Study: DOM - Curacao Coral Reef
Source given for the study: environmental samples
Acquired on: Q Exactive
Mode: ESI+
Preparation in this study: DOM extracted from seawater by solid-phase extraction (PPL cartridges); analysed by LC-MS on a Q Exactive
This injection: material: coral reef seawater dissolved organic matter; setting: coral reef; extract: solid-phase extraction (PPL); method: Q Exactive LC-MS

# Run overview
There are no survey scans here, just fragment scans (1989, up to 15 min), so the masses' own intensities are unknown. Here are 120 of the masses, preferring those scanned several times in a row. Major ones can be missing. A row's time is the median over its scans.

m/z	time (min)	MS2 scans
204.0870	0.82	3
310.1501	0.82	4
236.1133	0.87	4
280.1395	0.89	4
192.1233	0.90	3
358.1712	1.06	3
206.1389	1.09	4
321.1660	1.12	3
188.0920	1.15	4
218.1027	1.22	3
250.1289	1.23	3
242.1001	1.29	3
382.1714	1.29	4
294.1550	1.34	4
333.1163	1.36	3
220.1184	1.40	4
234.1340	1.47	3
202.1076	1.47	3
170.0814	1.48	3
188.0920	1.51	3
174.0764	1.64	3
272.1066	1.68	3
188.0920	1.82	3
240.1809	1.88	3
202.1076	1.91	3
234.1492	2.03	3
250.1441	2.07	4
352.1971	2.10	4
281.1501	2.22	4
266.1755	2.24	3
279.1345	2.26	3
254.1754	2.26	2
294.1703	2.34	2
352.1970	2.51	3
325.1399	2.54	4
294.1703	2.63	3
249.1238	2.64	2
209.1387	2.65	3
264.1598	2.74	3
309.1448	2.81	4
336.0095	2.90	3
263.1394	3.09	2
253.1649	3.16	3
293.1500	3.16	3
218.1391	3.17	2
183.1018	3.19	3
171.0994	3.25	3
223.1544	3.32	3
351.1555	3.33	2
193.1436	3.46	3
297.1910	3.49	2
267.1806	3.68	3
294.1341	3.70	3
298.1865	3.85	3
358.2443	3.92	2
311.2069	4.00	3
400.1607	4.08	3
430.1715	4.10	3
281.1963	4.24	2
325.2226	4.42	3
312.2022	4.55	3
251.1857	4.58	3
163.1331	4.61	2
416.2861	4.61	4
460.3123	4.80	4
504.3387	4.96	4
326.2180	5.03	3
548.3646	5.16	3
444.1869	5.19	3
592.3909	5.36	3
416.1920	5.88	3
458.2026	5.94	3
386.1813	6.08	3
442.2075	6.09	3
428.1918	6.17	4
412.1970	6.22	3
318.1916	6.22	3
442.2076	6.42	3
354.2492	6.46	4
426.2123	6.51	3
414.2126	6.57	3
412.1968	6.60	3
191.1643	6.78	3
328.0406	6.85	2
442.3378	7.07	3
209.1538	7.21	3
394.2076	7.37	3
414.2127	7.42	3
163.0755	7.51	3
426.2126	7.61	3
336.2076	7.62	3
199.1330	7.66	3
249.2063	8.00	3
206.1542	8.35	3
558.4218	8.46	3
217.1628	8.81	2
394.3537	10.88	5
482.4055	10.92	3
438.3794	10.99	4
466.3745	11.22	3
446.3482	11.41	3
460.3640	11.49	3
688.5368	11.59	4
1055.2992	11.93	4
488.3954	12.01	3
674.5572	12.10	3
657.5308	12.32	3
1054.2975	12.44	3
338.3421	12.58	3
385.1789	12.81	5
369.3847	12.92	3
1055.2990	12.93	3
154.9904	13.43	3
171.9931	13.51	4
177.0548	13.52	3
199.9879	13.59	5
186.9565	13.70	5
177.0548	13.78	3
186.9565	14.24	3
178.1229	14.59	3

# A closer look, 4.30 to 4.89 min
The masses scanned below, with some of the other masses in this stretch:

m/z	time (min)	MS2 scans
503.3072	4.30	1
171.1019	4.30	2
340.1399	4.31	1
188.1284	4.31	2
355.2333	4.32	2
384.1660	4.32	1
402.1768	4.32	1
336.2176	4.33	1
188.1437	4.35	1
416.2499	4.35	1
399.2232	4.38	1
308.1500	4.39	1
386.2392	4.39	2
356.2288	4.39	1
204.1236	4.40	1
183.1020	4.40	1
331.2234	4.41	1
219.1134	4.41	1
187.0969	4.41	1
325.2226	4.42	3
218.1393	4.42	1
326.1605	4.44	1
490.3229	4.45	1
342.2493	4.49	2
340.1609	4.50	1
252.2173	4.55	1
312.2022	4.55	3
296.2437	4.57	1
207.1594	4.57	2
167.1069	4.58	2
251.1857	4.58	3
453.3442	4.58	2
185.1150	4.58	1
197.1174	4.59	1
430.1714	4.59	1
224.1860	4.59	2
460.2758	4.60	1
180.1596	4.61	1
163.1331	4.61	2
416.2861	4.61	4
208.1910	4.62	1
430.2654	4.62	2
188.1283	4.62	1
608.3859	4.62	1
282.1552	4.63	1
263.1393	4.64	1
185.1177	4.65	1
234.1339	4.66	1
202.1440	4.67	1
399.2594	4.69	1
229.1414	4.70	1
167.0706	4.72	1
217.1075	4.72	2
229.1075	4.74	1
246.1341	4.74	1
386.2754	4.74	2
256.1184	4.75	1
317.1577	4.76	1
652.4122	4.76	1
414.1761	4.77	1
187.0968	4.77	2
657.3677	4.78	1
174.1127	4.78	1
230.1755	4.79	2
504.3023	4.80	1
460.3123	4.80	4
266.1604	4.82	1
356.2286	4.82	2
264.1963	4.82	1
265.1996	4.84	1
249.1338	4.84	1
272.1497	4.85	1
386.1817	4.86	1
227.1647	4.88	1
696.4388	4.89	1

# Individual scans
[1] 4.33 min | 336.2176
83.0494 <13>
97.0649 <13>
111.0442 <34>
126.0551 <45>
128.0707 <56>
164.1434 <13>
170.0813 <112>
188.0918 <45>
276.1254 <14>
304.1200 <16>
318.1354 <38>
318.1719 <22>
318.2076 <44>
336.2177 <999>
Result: Ion formula probably C19H30NO4+.
Fragment ions:
336.2177 precursor
188.0918 C8H14NO4+ (loss of C11H16)
170.0813 C8H12NO3+ (loss of C11H18O)
164.1434 C11H18N+ (loss of C8H12O4)
128.0707 C6H10NO2+
126.0551 C6H8NO2+
111.0442 C6H7O2+
97.0649 C6H9O+
83.0494 C5H7O+

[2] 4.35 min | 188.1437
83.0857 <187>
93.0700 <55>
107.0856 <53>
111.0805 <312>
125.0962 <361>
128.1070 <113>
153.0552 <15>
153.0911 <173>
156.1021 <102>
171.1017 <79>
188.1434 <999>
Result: Fragments with one fitting formula: 107.0856 C8H11+, 93.0700 C7H9+, 83.0857 C6H11+. Formula: undetermined. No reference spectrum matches.

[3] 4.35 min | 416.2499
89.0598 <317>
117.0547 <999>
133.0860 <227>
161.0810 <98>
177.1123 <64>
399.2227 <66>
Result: Tentatively COC(=O)COCCOCCOCCOCCOCCOCCOCCO or a related isomer (C17H34O10, [M+NH4]+). Likely class: Carboxylic acids and derivatives.
Fragment ions:
399.2227 C17H35O10+ (loss of NH3)
177.1123 C8H17O4+
161.0810 C7H13O4+
133.0860 C6H13O3+
117.0547 C5H9O3+
89.0598 C4H9O2+
Ranked candidates for C17H34O10 [M+NH4]+:
0.38 COC(=O)COCCOCCOCCOCCOCCOCCOCCO
0.62 none of these

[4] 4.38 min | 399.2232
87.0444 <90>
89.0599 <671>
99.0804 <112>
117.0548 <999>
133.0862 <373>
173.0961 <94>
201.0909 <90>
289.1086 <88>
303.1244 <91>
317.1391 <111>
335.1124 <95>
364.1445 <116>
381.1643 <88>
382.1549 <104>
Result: Elutes with scan 3, and together they fit one molecule, C17H34O10, as [M+NH4]+ there and [M+H]+ here. So this ion is probably C17H35O10+.
Fragment ions:
201.0909 C13H13O2+
173.0961 C12H13O+
133.0862 C6H13O3+
117.0548 C5H9O3+
99.0804 C6H11O+
89.0599 C4H9O2+
87.0444 C4H7O2+

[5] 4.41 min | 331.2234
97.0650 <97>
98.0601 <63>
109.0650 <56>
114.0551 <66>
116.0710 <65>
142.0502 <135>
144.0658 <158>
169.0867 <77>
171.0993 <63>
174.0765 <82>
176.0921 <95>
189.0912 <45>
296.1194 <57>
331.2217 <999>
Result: Fragments with one fitting formula: 174.0765 C7H12NO4+, 144.0658 C6H10NO3+, 142.0502 C6H8NO3+, 116.0710 C5H10NO2+, 114.0551 C5H8NO2+, 109.0650 C7H9O+, 98.0601 C5H8NO+, 97.0650 C6H9O+. Formula: undetermined. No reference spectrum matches.

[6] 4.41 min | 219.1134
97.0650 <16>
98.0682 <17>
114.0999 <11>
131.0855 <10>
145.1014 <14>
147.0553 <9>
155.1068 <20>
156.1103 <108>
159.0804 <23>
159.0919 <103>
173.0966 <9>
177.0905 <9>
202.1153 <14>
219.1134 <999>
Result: Ion formula probably C12H15N2O2+.

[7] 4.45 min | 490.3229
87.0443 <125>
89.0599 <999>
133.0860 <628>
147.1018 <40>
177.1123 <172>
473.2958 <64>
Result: Likely COCCOCCOCCOCCOCCOCCOCCOCCOCCOCCO (C21H44O11, [M+NH4]+). Likely class: Organooxygen compounds.
Fragment ions:
473.2958 C21H45O11+ (loss of NH3)
177.1123 C8H17O4+
147.1018 C7H15O3+ (piece *CCOCCOCCOC)
133.0860 C6H13O3+
89.0599 C4H9O2+
87.0443 C4H7O2+
Ranked candidates for C21H44O11 [M+NH4]+:
0.73 COCCOCCOCCOCCOCCOCCOCCOCCOCCOCCO
0.27 none of these

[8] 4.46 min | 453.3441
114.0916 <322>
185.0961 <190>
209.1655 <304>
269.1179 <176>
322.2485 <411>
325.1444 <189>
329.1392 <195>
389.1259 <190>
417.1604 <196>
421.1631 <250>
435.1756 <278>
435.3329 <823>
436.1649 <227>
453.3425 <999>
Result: Composition C24H45N4O4+; not identified further. Likely class: Lactams. This scan alone may not settle the call.
Fragment ions:
453.3425 precursor
435.3329 C24H43N4O3+ (loss of H2O)
322.2485 C18H32N3O2+ (loss of C6H13NO2)
209.1655 C12H21N2O+
185.0961 C13H13O+
114.0916 C6H12NO+

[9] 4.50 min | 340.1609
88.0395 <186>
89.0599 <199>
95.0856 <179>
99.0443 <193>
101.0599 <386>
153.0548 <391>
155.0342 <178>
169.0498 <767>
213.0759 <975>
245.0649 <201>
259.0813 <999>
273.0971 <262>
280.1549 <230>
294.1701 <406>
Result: Likely formula C13H22O9 ([M+NH4]+, ion C13H26NO9+).
Fragment ions:
273.0971 C12H17O7+
259.0813 C11H15O7+
245.0649 C10H13O7+
213.0759 C10H13O5+
169.0498 C8H9O4+
155.0342 C7H7O4+
153.0548 C8H9O3+
101.0599 C5H9O2+
99.0443 C5H7O2+
95.0856 C7H11+
89.0599 C4H9O2+

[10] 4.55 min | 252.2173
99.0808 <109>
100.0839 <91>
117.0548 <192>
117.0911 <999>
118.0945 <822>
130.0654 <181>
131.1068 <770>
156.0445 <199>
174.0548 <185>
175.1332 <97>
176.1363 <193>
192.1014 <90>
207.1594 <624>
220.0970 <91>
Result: Ion formula probably C12H30NO4+.
Fragment ions:
207.1594 C10H23O4+ (loss of C2H7N)
175.1332 C9H19O3+
131.1068 C7H15O2+
117.0911 C6H13O2+
117.0548 C5H9O3+
99.0808 C6H11O+

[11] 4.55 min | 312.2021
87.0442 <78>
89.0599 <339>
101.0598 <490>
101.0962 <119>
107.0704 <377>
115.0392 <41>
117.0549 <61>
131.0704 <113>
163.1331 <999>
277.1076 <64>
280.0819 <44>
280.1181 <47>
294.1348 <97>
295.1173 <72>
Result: Likely formula C13H26O7 ([M+NH4]+, ion C13H30NO7+). This scan alone may not settle the call.
Fragment ions:
163.1331 C8H19O3+ (loss of C5H11NO4)
131.0704 C6H11O3+
117.0549 C5H9O3+
115.0392 C5H7O3+
107.0704 C4H11O3+
101.0962 C6H13O+
101.0598 C5H9O2+
89.0599 C4H9O2+
87.0442 C4H7O2+

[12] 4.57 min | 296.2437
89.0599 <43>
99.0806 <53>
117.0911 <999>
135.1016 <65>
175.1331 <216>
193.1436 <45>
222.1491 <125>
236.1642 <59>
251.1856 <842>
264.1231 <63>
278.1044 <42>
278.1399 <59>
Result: [M+NH4]+ of C14H30O5; best candidate, uncertain: CCOCC(C)OCC(C)OCC(C)OCC(C)O. Likely class: Organooxygen compounds.
Fragment ions:
251.1856 C12H27O5+ (loss of C2H7N)
193.1436 C9H21O4+ (loss of C5H13NO)
135.1016 C6H15O3+ (loss of C8H19NO2)
117.0911 C6H13O2+
99.0806 C6H11O+
89.0599 C4H9O2+
Ranked candidates for C14H30O5 [M+NH4]+:
0.60 CCOCC(C)OCC(C)OCC(C)OCC(C)O
0.06 2-[2-[2-(2-ethoxypropoxy)propoxy]propoxy]propan-1-ol, CCOC(C)COC(C)COC(C)COC(C)CO
0.34 none of these

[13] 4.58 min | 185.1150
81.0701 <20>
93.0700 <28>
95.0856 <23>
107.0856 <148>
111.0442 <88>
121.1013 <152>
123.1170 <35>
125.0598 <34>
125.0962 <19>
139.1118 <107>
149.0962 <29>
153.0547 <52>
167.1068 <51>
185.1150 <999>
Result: Composition C8H18NaO3+; not identified further. This ion alone may not settle the call.

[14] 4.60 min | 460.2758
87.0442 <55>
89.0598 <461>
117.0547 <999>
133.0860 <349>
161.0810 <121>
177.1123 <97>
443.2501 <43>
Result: Likely COC(=O)COCCOCCOCCOCCOCCOCCOCCOCCO (C19H38O11, [M+NH4]+). Likely class: Carboxylic acids and derivatives.
Fragment ions:
443.2501 C19H39O11+ (loss of NH3)
177.1123 C8H17O4+ (piece *CCOCCOCCOCCO)
161.0810 C7H13O4+
133.0860 C6H13O3+ (piece *CCOCCOCCO)
117.0547 C5H9O3+
89.0598 C4H9O2+ (piece *CCOCCO)
87.0442 C4H7O2+
Ranked candidates for C19H38O11 [M+NH4]+:
0.74 COC(=O)COCCOCCOCCOCCOCCOCCOCCOCCO
0.05 O=C(O)CCOCCOCCOCCOCCOCCOCCOCCOCCO
0.21 none of these

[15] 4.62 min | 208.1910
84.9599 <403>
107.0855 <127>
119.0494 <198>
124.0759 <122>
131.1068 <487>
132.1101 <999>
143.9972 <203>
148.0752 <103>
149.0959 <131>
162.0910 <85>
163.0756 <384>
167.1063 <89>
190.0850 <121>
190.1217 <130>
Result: Ion formula probably C10H26NO3+. This spectrum alone may not be enough to confirm it.

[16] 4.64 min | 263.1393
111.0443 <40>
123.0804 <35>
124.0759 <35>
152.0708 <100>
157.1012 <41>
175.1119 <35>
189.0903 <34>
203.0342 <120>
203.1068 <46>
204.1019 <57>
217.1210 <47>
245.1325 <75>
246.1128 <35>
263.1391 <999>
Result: Ion formula probably C14H19N2O3+. This spectrum alone may not be enough to confirm it.
Fragment ions:
263.1391 precursor
246.1128 C14H16NO3+ (loss of NH3)
204.1019 C12H14NO2+ (loss of C2H5NO)
203.1068 C13H15O2+ (loss of CH4N2O)
189.0903 C12H13O2+ (loss of C2H6N2O)
175.1119 C12H15O+ (loss of C2H4N2O2)
157.1012 C12H13+ (loss of C2H6N2O3)
152.0708 C8H10NO2+ (loss of C6H9NO)
124.0759 C7H10NO+ (loss of C7H9NO2)
123.0804 C8H11O+ (loss of C6H8N2O2)
111.0443 C6H7O2+ (loss of C8H12N2O)

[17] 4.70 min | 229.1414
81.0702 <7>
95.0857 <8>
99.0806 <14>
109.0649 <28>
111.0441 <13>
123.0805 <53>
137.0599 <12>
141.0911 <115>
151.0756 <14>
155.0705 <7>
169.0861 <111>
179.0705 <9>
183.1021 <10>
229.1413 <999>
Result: Likely formula C10H22O4 ([M+Na]+, ion C10H22NaO4+). Likely class: Organooxygen compounds. This ion alone may not settle the call.
Fragment ions:
229.1413 precursor
141.0911 C8H13O2+
123.0805 C8H11O+
109.0649 C7H9O+
99.0806 C6H11O+
95.0857 C7H11+
81.0702 C6H9+

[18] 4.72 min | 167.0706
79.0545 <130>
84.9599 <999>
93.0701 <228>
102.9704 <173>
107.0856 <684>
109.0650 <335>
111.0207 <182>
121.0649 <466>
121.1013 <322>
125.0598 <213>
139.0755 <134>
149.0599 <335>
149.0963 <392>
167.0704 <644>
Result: Composition C9H11O3+; not identified further.
Fragment ions:
167.0704 precursor
149.0599 C9H9O2+ (loss of H2O)
139.0755 C8H11O2+ (loss of CO)
125.0598 C7H9O2+ (loss of C2H2O)
121.0649 C8H9O+ (loss of CH2O2)
109.0650 C7H9O+ (loss of C2H2O2)
93.0701 C7H9+ (loss of C2H2O3)
79.0545 C6H7+ (loss of C3H4O3)

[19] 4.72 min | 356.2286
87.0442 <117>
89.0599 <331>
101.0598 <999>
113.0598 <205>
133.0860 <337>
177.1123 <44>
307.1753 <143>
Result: Likely formula C15H30O8 ([M+NH4]+, ion C15H34NO8+). Likely class: Organooxygen compounds.
Fragment ions:
307.1753 C14H27O7+
177.1123 C8H17O4+ (loss of C7H17NO4)
133.0860 C6H13O3+
113.0598 C6H9O2+
101.0598 C5H9O2+
89.0599 C4H9O2+
87.0442 C4H7O2+
Ranked candidates for C15H30O8 [M+NH4]+:
0.12 OCCOCCOCCOCCOCCOCCOCC1CO1
0.06 O=CCCOCCOCCOCCOCCOCCOCCO (in silico)
0.04 CC(=O)COCCOCCOCCOCCOCCOCCO (in silico)
0.78 none of these

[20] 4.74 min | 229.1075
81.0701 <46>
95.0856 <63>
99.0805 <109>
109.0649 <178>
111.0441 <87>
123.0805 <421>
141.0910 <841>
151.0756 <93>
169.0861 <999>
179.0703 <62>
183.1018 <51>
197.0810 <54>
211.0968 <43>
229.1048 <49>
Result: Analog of Papyracillic acid A (C=C1C(C)C(C)(O)OC12OC(=O)C=C2OC); mass difference +2.0157, +H2. 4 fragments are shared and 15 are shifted. That gives C11H16O5 ([M+H]+). The link is tentative.
Fragment ions:
229.1048 precursor
211.0968 C11H15O4+ (loss of H2O)
183.1018 C10H15O3+ (loss of CH2O2)
179.0703 C10H11O3+
169.0861 C9H13O3+ (loss of C2H4O2)
151.0756 C9H11O2+ (loss of C2H6O3)
141.0910 C8H13O2+ (loss of C3H4O3)
123.0805 C8H11O+ (loss of C3H6O4)
111.0441 C6H7O2+ (loss of C5H10O3)
109.0649 C7H9O+ (loss of C4H8O4)
99.0805 C6H11O+ (loss of C5H6O4)
95.0856 C7H11+ (loss of C4H6O5)
81.0701 C6H9+ (loss of C5H8O5)

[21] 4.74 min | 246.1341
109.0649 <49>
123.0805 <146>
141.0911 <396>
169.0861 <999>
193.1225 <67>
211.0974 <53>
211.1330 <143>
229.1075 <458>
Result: Elutes with scan 20, and the two masses fit one molecule, C11H16O5, as [M+H]+ there and [M+NH4]+ here. The ion is then C11H20NO5+.
Fragment ions:
229.1075 C11H17O5+ (loss of NH3)
211.0974 C11H15O4+ (loss of H2O + NH3)
169.0861 C9H13O3+ (loss of C2H7NO2)
141.0911 C8H13O2+ (loss of C3H7NO3)
123.0805 C8H11O+ (loss of C3H9NO4)
109.0649 C7H9O+ (loss of C4H11NO4)

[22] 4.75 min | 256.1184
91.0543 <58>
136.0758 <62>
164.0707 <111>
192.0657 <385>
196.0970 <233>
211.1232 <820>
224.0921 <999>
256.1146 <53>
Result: Likely formula C12H17NO5 ([M+H]+, ion C12H18NO5+).
Fragment ions:
224.0921 C11H14NO4+ (loss of CH4O)
196.0970 C10H14NO3+ (loss of C2H4O2)
192.0657 C10H10NO3+
164.0707 C9H10NO2+ (loss of C3H8O3)
136.0758 C8H10NO+ (loss of C4H8O4)
91.0543 C7H7+ (loss of C5H11NO5)

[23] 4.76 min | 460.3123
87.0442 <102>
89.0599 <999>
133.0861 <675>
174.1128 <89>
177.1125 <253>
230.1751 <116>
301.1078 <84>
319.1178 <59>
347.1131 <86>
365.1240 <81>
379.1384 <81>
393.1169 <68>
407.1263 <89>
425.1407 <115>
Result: Likely formula C20H42O10 ([M+NH4]+, ion C20H46NO10+). Likely class: Organooxygen compounds.
Fragment ions:
230.1751 C12H24NO3+
177.1125 C8H17O4+
174.1128 C8H16NO3+
133.0861 C6H13O3+
89.0599 C4H9O2+
87.0442 C4H7O2+

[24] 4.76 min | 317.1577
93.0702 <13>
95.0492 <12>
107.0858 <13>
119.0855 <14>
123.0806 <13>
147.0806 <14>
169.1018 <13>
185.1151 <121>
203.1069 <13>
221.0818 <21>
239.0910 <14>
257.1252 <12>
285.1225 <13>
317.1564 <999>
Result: Likely formula C13H26O7 ([M+Na]+, ion C13H26NaO7+). This ion alone may not settle the call.
Fragment ions:
317.1564 precursor
185.1151 C8H18NaO3+ (loss of C5H8O4)
169.1018 C13H13+
147.0806 C10H11O+
123.0806 C8H11O+
119.0855 C9H11+
107.0858 C8H11+
95.0492 C6H7O+
93.0702 C7H9+

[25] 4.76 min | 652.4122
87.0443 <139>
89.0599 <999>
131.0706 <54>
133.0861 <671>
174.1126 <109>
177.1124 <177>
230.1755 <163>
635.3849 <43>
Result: [M+NH4]+ of C28H58O15. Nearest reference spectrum HO-PEG14-OH, OCCOCCOCCOCCOCCOCCOCCOCCOCCOCCOCCOCCOCCOCCO; the fit is partial, so an isomer is as likely.
Fragment ions:
635.3849 C28H59O15+ (loss of NH3)
177.1124 C8H17O4+
133.0861 C6H13O3+
131.0706 C6H11O3+
89.0599 C4H9O2+
87.0443 C4H7O2+

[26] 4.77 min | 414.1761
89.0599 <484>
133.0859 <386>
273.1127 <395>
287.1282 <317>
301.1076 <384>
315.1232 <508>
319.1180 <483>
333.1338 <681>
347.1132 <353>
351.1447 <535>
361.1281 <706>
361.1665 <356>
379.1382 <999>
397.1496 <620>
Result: Likely formula C19H24O9 ([M+NH4]+, ion C19H28NO9+).
Fragment ions:
397.1496 C19H25O9+ (loss of NH3)
379.1382 C19H23O8+ (loss of H2O + NH3)
361.1281 C19H21O7+ (loss of 2 H2O + NH3)
351.1447 C18H23O7+ (loss of CH5NO2)
347.1132 C18H19O7+
333.1338 C18H21O6+
319.1180 C17H19O6+
315.1232 C18H19O5+
301.1076 C17H17O5+
287.1282 C17H19O4+
273.1127 C16H17O4+
133.0859 C6H13O3+
89.0599 C4H9O2+

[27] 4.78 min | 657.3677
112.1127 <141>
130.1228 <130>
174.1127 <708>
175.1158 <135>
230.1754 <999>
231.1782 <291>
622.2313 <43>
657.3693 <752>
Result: Elutes with scan 25, and the two masses fit one molecule, C28H58O15, as [M+NH4]+ there and [M+Na]+ here. That would make the ion C28H58NaO15+.

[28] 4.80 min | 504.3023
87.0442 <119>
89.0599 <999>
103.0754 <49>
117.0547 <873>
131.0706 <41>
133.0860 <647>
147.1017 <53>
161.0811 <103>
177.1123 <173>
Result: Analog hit: undecaethylene glycol | OCCOCCOCCOCCOCCOCCOCCOCCOCCOCCOCCO | [M+NH4]+ | delta -16.0313 | -CH4. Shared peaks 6, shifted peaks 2. Likely C21H42O12, observed as [M+NH4]+. The scaffold is a hypothesis.
Fragment ions:
177.1123 C8H17O4+
161.0811 C7H13O4+
133.0860 C6H13O3+
131.0706 C6H11O3+
117.0547 C5H9O3+
89.0599 C4H9O2+
87.0442 C4H7O2+

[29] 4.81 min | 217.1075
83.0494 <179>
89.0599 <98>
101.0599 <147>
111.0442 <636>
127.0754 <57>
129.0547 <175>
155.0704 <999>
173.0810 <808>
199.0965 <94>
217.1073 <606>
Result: Composition C10H17O5+; not identified further. Possibly formed in the source.
Fragment ions:
217.1073 precursor
199.0965 C10H15O4+ (loss of H2O)
173.0810 C8H13O4+ (loss of C2H4O)
155.0704 C8H11O3+ (loss of C2H6O2)
129.0547 C6H9O3+ (loss of C4H8O2)
127.0754 C7H11O2+ (loss of C3H6O3)
111.0442 C6H7O2+ (loss of C4H10O3)
101.0599 C5H9O2+ (loss of C5H8O3)
89.0599 C4H9O2+ (loss of C6H8O3)
83.0494 C5H7O+ (loss of C5H10O4)

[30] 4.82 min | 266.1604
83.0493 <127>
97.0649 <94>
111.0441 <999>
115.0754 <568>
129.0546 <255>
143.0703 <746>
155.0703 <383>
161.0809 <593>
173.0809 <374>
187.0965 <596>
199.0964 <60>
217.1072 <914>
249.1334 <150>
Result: Likely formula C11H20O6 ([M+NH4]+, ion C11H24NO6+).
Fragment ions:
249.1334 C11H21O6+ (loss of NH3)
217.1072 C10H17O5+
199.0964 C10H15O4+
187.0965 C9H15O4+
173.0809 C8H13O4+
161.0809 C7H13O4+ (loss of C4H11NO2)
155.0703 C8H11O3+
143.0703 C7H11O3+
129.0546 C6H9O3+
115.0754 C6H11O2+ (loss of C5H13NO4)
111.0441 C6H7O2+
97.0649 C6H9O+
83.0493 C5H7O+
Ranked candidates for C11H20O6 [M+NH4]+:
0.15 6-O-[2-(2-hydroxyethoxy)ethyl] 1-O-methyl hexanedioate, COC(=O)CCCCC(=O)OCCOCCO (in silico)
0.03 O=C(O)CCCCCC(=O)OCCOCCO (in silico)
0.82 none of these

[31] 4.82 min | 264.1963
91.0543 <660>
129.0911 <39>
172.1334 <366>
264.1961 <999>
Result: Likely formula C16H26NO2 ([M]+, ion C16H26NO2+).
Fragment ions:
264.1961 precursor
172.1334 C9H18NO2+ (loss of C7H8)
129.0911 C7H13O2+ (loss of C9H13N)
91.0543 C7H7+ (loss of C9H19NO2)
Ranked candidates:
0.21 COC(=O)CCCCC[N+](C)(C)Cc1ccccc1 as [M]+ (in silico)
0.09 methyl 6-[benzyl(ethyl)amino]hexanoate, CCN(CCCCCC(=O)OC)Cc1ccccc1 as [M+H]+
0.70 none of these

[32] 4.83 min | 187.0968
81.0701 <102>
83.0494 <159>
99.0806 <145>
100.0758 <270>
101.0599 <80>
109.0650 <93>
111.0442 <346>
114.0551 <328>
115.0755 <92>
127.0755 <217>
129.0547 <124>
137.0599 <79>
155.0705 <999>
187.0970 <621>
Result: Composition C9H15O4+; not identified further.
Fragment ions:
187.0970 precursor
155.0705 C8H11O3+ (loss of CH4O)
137.0599 C8H9O2+
129.0547 C6H9O3+ (loss of C3H6O)
127.0755 C7H11O2+ (loss of C2H4O2)
115.0755 C6H11O2+ (loss of C3H4O2)
111.0442 C6H7O2+ (loss of C3H8O2)
109.0650 C7H9O+ (loss of C2H6O3)
101.0599 C5H9O2+ (loss of C4H6O2)
99.0806 C6H11O+ (loss of C3H4O3)
83.0494 C5H7O+ (loss of C4H8O3)
81.0701 C6H9+ (loss of C3H6O4)

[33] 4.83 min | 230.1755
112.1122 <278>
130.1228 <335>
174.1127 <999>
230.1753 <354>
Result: Likely Icaridin, CCC(C)OC(=O)N1CCCCC1CCO (C12H23NO3, [M+H]+). Likely class: Piperidines.
Fragment ions:
230.1753 precursor
174.1127 C8H16NO3+ (piece *OC(=O)N1CCCCC1CCO)
130.1228 C7H16NO+ (piece *N1CCCCC1CCO)
112.1122 C7H14N+ (loss of C5H10O3)
Ranked candidates for C12H23NO3 [M+H]+:
0.81 Icaridin, CCC(C)OC(=O)N1CCCCC1CCO
0.19 none of these

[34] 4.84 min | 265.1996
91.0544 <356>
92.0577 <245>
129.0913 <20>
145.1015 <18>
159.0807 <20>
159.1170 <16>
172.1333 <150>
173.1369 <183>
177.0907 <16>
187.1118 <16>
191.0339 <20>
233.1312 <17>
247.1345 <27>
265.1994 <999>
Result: Likely formula C16H26NO2 ([M]+, ion C16H26NO2+). The selected precursor is its M+1 isotope peak.

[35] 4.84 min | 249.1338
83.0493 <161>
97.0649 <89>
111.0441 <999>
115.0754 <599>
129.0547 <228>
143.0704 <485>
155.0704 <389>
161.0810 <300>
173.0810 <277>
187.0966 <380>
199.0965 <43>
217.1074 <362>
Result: Appears at about the same time as scan 30, and together they fit one molecule, C11H20O6, as [M+NH4]+ there and [M+H]+ here. That would make the ion C11H21O6+.
Fragment ions:
217.1074 C10H17O5+ (loss of CH4O)
199.0965 C10H15O4+
187.0966 C9H15O4+ (loss of C2H6O2)
173.0810 C8H13O4+ (loss of C3H8O2)
161.0810 C7H13O4+ (loss of C4H8O2)
155.0704 C8H11O3+
143.0704 C7H11O3+ (loss of C4H10O3)
129.0547 C6H9O3+ (loss of C5H12O3)
115.0754 C6H11O2+ (loss of C5H10O4)
111.0441 C6H7O2+
97.0649 C6H9O+ (loss of C5H12O5)
83.0493 C5H7O+ (loss of C6H14O5)
Ranked candidates for C11H20O6 [M+H]+:
0.13 6-O-[2-(2-hydroxyethoxy)ethyl] 1-O-methyl hexanedioate, COC(=O)CCCCC(=O)OCCOCCO (in silico)
0.04 O=C(O)CCCCCC(=O)OCCOCCO (in silico)
0.83 none of these

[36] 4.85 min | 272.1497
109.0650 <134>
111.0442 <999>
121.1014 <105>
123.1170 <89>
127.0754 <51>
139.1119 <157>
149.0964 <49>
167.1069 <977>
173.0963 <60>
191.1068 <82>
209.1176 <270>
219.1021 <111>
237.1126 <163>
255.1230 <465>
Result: Likely formula C13H18O5 ([M+NH4]+, ion C13H22NO5+).
Fragment ions:
255.1230 C13H19O5+ (loss of NH3)
237.1126 C13H17O4+ (loss of H2O + NH3)
219.1021 C13H15O3+ (loss of 2 H2O + NH3)
209.1176 C12H17O3+ (loss of CH5NO2)
191.1068 C12H15O2+
173.0963 C12H13O+
167.1069 C10H15O2+ (loss of C3H7NO3)
149.0964 C10H13O+ (loss of C3H9NO4)
139.1119 C9H15O+ (loss of C4H7NO4)
127.0754 C7H11O2+ (loss of C6H11NO3)
123.1170 C9H15+ (loss of C4H7NO5)
121.1014 C9H13+ (loss of C4H9NO5)
111.0442 C6H7O2+ (loss of C7H15NO3)
109.0650 C7H9O+ (loss of C6H13NO4)

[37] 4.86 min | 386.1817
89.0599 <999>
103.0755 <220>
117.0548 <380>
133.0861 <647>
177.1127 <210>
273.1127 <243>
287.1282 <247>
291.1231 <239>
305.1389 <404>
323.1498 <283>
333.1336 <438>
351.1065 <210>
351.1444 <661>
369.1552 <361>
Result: Likely formula C18H24O8 ([M+NH4]+, ion C18H28NO8+).
Fragment ions:
369.1552 C18H25O8+ (loss of NH3)
351.1444 C18H23O7+ (loss of H2O + NH3)
333.1336 C18H21O6+ (loss of 2 H2O + NH3)
323.1498 C17H23O6+ (loss of CH5NO2)
305.1389 C17H21O5+
291.1231 C16H19O5+
287.1282 C17H19O4+
273.1127 C16H17O4+
177.1127 C8H17O4+
133.0861 C6H13O3+
117.0548 C5H9O3+
103.0755 C5H11O2+
89.0599 C4H9O2+

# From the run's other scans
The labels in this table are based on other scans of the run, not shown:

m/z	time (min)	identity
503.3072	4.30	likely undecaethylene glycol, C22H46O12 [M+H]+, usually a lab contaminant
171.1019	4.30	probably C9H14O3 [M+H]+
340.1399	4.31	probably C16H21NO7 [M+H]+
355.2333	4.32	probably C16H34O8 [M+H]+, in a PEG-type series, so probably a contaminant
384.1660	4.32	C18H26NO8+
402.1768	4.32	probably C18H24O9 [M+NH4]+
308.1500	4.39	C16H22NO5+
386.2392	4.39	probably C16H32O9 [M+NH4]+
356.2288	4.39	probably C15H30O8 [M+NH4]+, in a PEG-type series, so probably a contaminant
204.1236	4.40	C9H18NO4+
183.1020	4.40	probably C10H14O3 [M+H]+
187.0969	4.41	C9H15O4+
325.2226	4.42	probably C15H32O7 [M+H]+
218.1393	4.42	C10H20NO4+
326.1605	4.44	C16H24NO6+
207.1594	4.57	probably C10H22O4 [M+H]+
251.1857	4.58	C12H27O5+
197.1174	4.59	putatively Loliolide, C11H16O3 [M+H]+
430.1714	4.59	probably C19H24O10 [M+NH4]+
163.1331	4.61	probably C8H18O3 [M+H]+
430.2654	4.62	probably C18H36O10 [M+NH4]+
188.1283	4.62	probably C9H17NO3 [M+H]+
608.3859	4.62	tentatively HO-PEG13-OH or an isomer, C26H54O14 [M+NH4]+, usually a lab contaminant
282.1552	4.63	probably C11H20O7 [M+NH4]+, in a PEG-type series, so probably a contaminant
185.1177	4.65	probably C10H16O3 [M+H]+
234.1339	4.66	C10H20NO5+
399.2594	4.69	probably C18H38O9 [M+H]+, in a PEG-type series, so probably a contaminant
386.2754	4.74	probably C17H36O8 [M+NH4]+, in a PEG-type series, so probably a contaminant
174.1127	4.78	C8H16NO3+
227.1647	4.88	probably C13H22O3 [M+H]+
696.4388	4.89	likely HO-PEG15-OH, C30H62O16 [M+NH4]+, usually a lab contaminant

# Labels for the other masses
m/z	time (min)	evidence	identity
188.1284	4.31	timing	probably [M+NH4]+ of the molecule that gives 171.1019 (C9H14O3)
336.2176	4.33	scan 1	tentatively C19H30NO4+
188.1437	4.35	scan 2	unknown
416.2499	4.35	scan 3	tentatively COC(=O)COCCOCCOCCOCCOCCOCCOCCO or an isomer, C17H34O10 [M+NH4]+, usually a lab contaminant
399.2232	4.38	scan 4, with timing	probably [M+H]+ of the molecule that gives 416.2499 (tentatively COC(=O)COCCOCCOCCOCCOCCOCCOCCO or an isomer), usually a lab contaminant
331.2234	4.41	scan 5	unknown
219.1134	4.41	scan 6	tentatively C12H15N2O2+
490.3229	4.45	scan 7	likely COCCOCCOCCOCCOCCOCCOCCOCCOCCOCCO, C21H44O11 [M+NH4]+, usually a lab contaminant
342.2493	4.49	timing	probably [M+NH4]+ of the molecule that gives 325.2226 (C15H32O7)
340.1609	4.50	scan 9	probably C13H22O9 [M+NH4]+
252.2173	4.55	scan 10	tentatively C12H30NO4+
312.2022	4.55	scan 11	probably C13H26O7 [M+NH4]+, in a PEG-type series, so probably a contaminant
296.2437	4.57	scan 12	tentatively CCOCC(C)OCC(C)OCC(C)OCC(C)O, C14H30O5 [M+NH4]+, usually a lab contaminant
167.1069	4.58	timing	probably [M+H-H2O]+ of the molecule that gives 185.1177 (C10H16O3)
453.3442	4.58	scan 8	probably C24H45N4O4+
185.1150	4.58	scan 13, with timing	probably [M+Na]+ of the molecule that gives 163.1331 (C8H18O3)
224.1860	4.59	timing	probably [M+NH4]+ of the molecule that gives 207.1594 (C10H22O4)
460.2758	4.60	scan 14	likely COC(=O)COCCOCCOCCOCCOCCOCCOCCOCCO, C19H38O11 [M+NH4]+, usually a lab contaminant
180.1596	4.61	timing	probably [M+NH4]+ of the molecule that gives 163.1331 (C8H18O3)
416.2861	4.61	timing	probably [M+NH4]+ of the molecule that gives 399.2594 (C18H38O9), in a PEG-type series, so probably a contaminant
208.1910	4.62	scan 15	tentatively C10H26NO3+
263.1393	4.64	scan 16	tentatively C14H19N2O3+
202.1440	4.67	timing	probably [M+NH4]+ of the molecule that gives 185.1177 (C10H16O3)
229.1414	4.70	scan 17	probably C10H22O4 [M+Na]+
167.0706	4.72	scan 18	C9H11O3+
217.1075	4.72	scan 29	C10H17O5+
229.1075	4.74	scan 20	probably C11H16O5 [M+H]+
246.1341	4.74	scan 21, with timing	probably [M+NH4]+ of the molecule that gives 229.1075 (C11H16O5)
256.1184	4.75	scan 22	probably C12H17NO5 [M+H]+
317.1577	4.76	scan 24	probably C13H26O7 [M+Na]+
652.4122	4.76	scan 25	tentatively HO-PEG14-OH or an isomer, C28H58O15 [M+NH4]+, usually a lab contaminant
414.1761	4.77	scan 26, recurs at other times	probably C19H24O9 [M+NH4]+ (perhaps background, or a peak's tail)
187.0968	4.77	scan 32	C9H15O4+
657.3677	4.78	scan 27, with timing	probably [M+Na]+ of the molecule that gives 652.4122 (tentatively HO-PEG14-OH or an isomer), usually a lab contaminant
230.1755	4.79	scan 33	likely Icaridin, C12H23NO3 [M+H]+
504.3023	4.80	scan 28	probably C21H42O12 [M+NH4]+, in a PEG-type series, so probably a contaminant
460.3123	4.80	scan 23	probably C20H42O10 [M+NH4]+, in a PEG-type series, so probably a contaminant
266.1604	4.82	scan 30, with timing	probably [M+NH4]+ of the molecule that gives 249.1338 (C11H20O6)
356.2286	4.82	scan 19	probably C15H30O8 [M+NH4]+, in a PEG-type series, so probably a contaminant
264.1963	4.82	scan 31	probably C16H26NO2 [M]+
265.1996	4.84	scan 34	perhaps an isotope peak of C16H26NO2+
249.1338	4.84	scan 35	probably C11H20O6 [M+H]+
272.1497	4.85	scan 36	probably C13H18O5 [M+NH4]+
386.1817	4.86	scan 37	probably C18H24O8 [M+NH4]+

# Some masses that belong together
- At 4.30 min, 2 masses probably come from one molecule, C9H14O3: 171.1019 [M+H]+ and 188.1284 [M+NH4]+.
- At 4.35 min, 2 masses probably come from one molecule, tentatively COC(=O)COCCOCCOCCOCCOCCOCCOCCO or an isomer (C17H34O10), usually a lab contaminant: 416.2499 [M+NH4]+ and 399.2232 [M+H]+.
- At 4.42 min, 2 masses probably come from one molecule, C15H32O7: 325.2226 [M+H]+ and 342.2493 [M+NH4]+.
- At 4.57 min, 2 masses probably come from one molecule, C10H22O4: 207.1594 [M+H]+ and 224.1860 [M+NH4]+.
- At 4.61 min, 3 masses probably come from one molecule, C8H18O3: 163.1331 [M+H]+, 185.1150 [M+Na]+ and 180.1596 [M+NH4]+.
- At 4.65 min, 3 masses probably come from one molecule, C10H16O3: 185.1177 [M+H]+, 202.1440 [M+NH4]+ and 167.1069 [M+H-H2O]+.
- At 4.69 min, 2 masses probably come from one molecule, C18H38O9, in a PEG-type series, so probably a contaminant: 399.2594 [M+H]+ and 416.2861 [M+NH4]+.
- At 4.74 min, 2 masses probably come from one molecule, C11H16O5: 229.1075 [M+H]+ and 246.1341 [M+NH4]+.
- At 4.76 min, 2 masses probably come from one molecule, tentatively HO-PEG14-OH or an isomer (C28H58O15), usually a lab contaminant: 652.4122 [M+NH4]+ and 657.3677 [M+Na]+.
- At 4.84 min, 2 masses probably come from one molecule, C11H20O6: 249.1338 [M+H]+ and 266.1604 [M+NH4]+.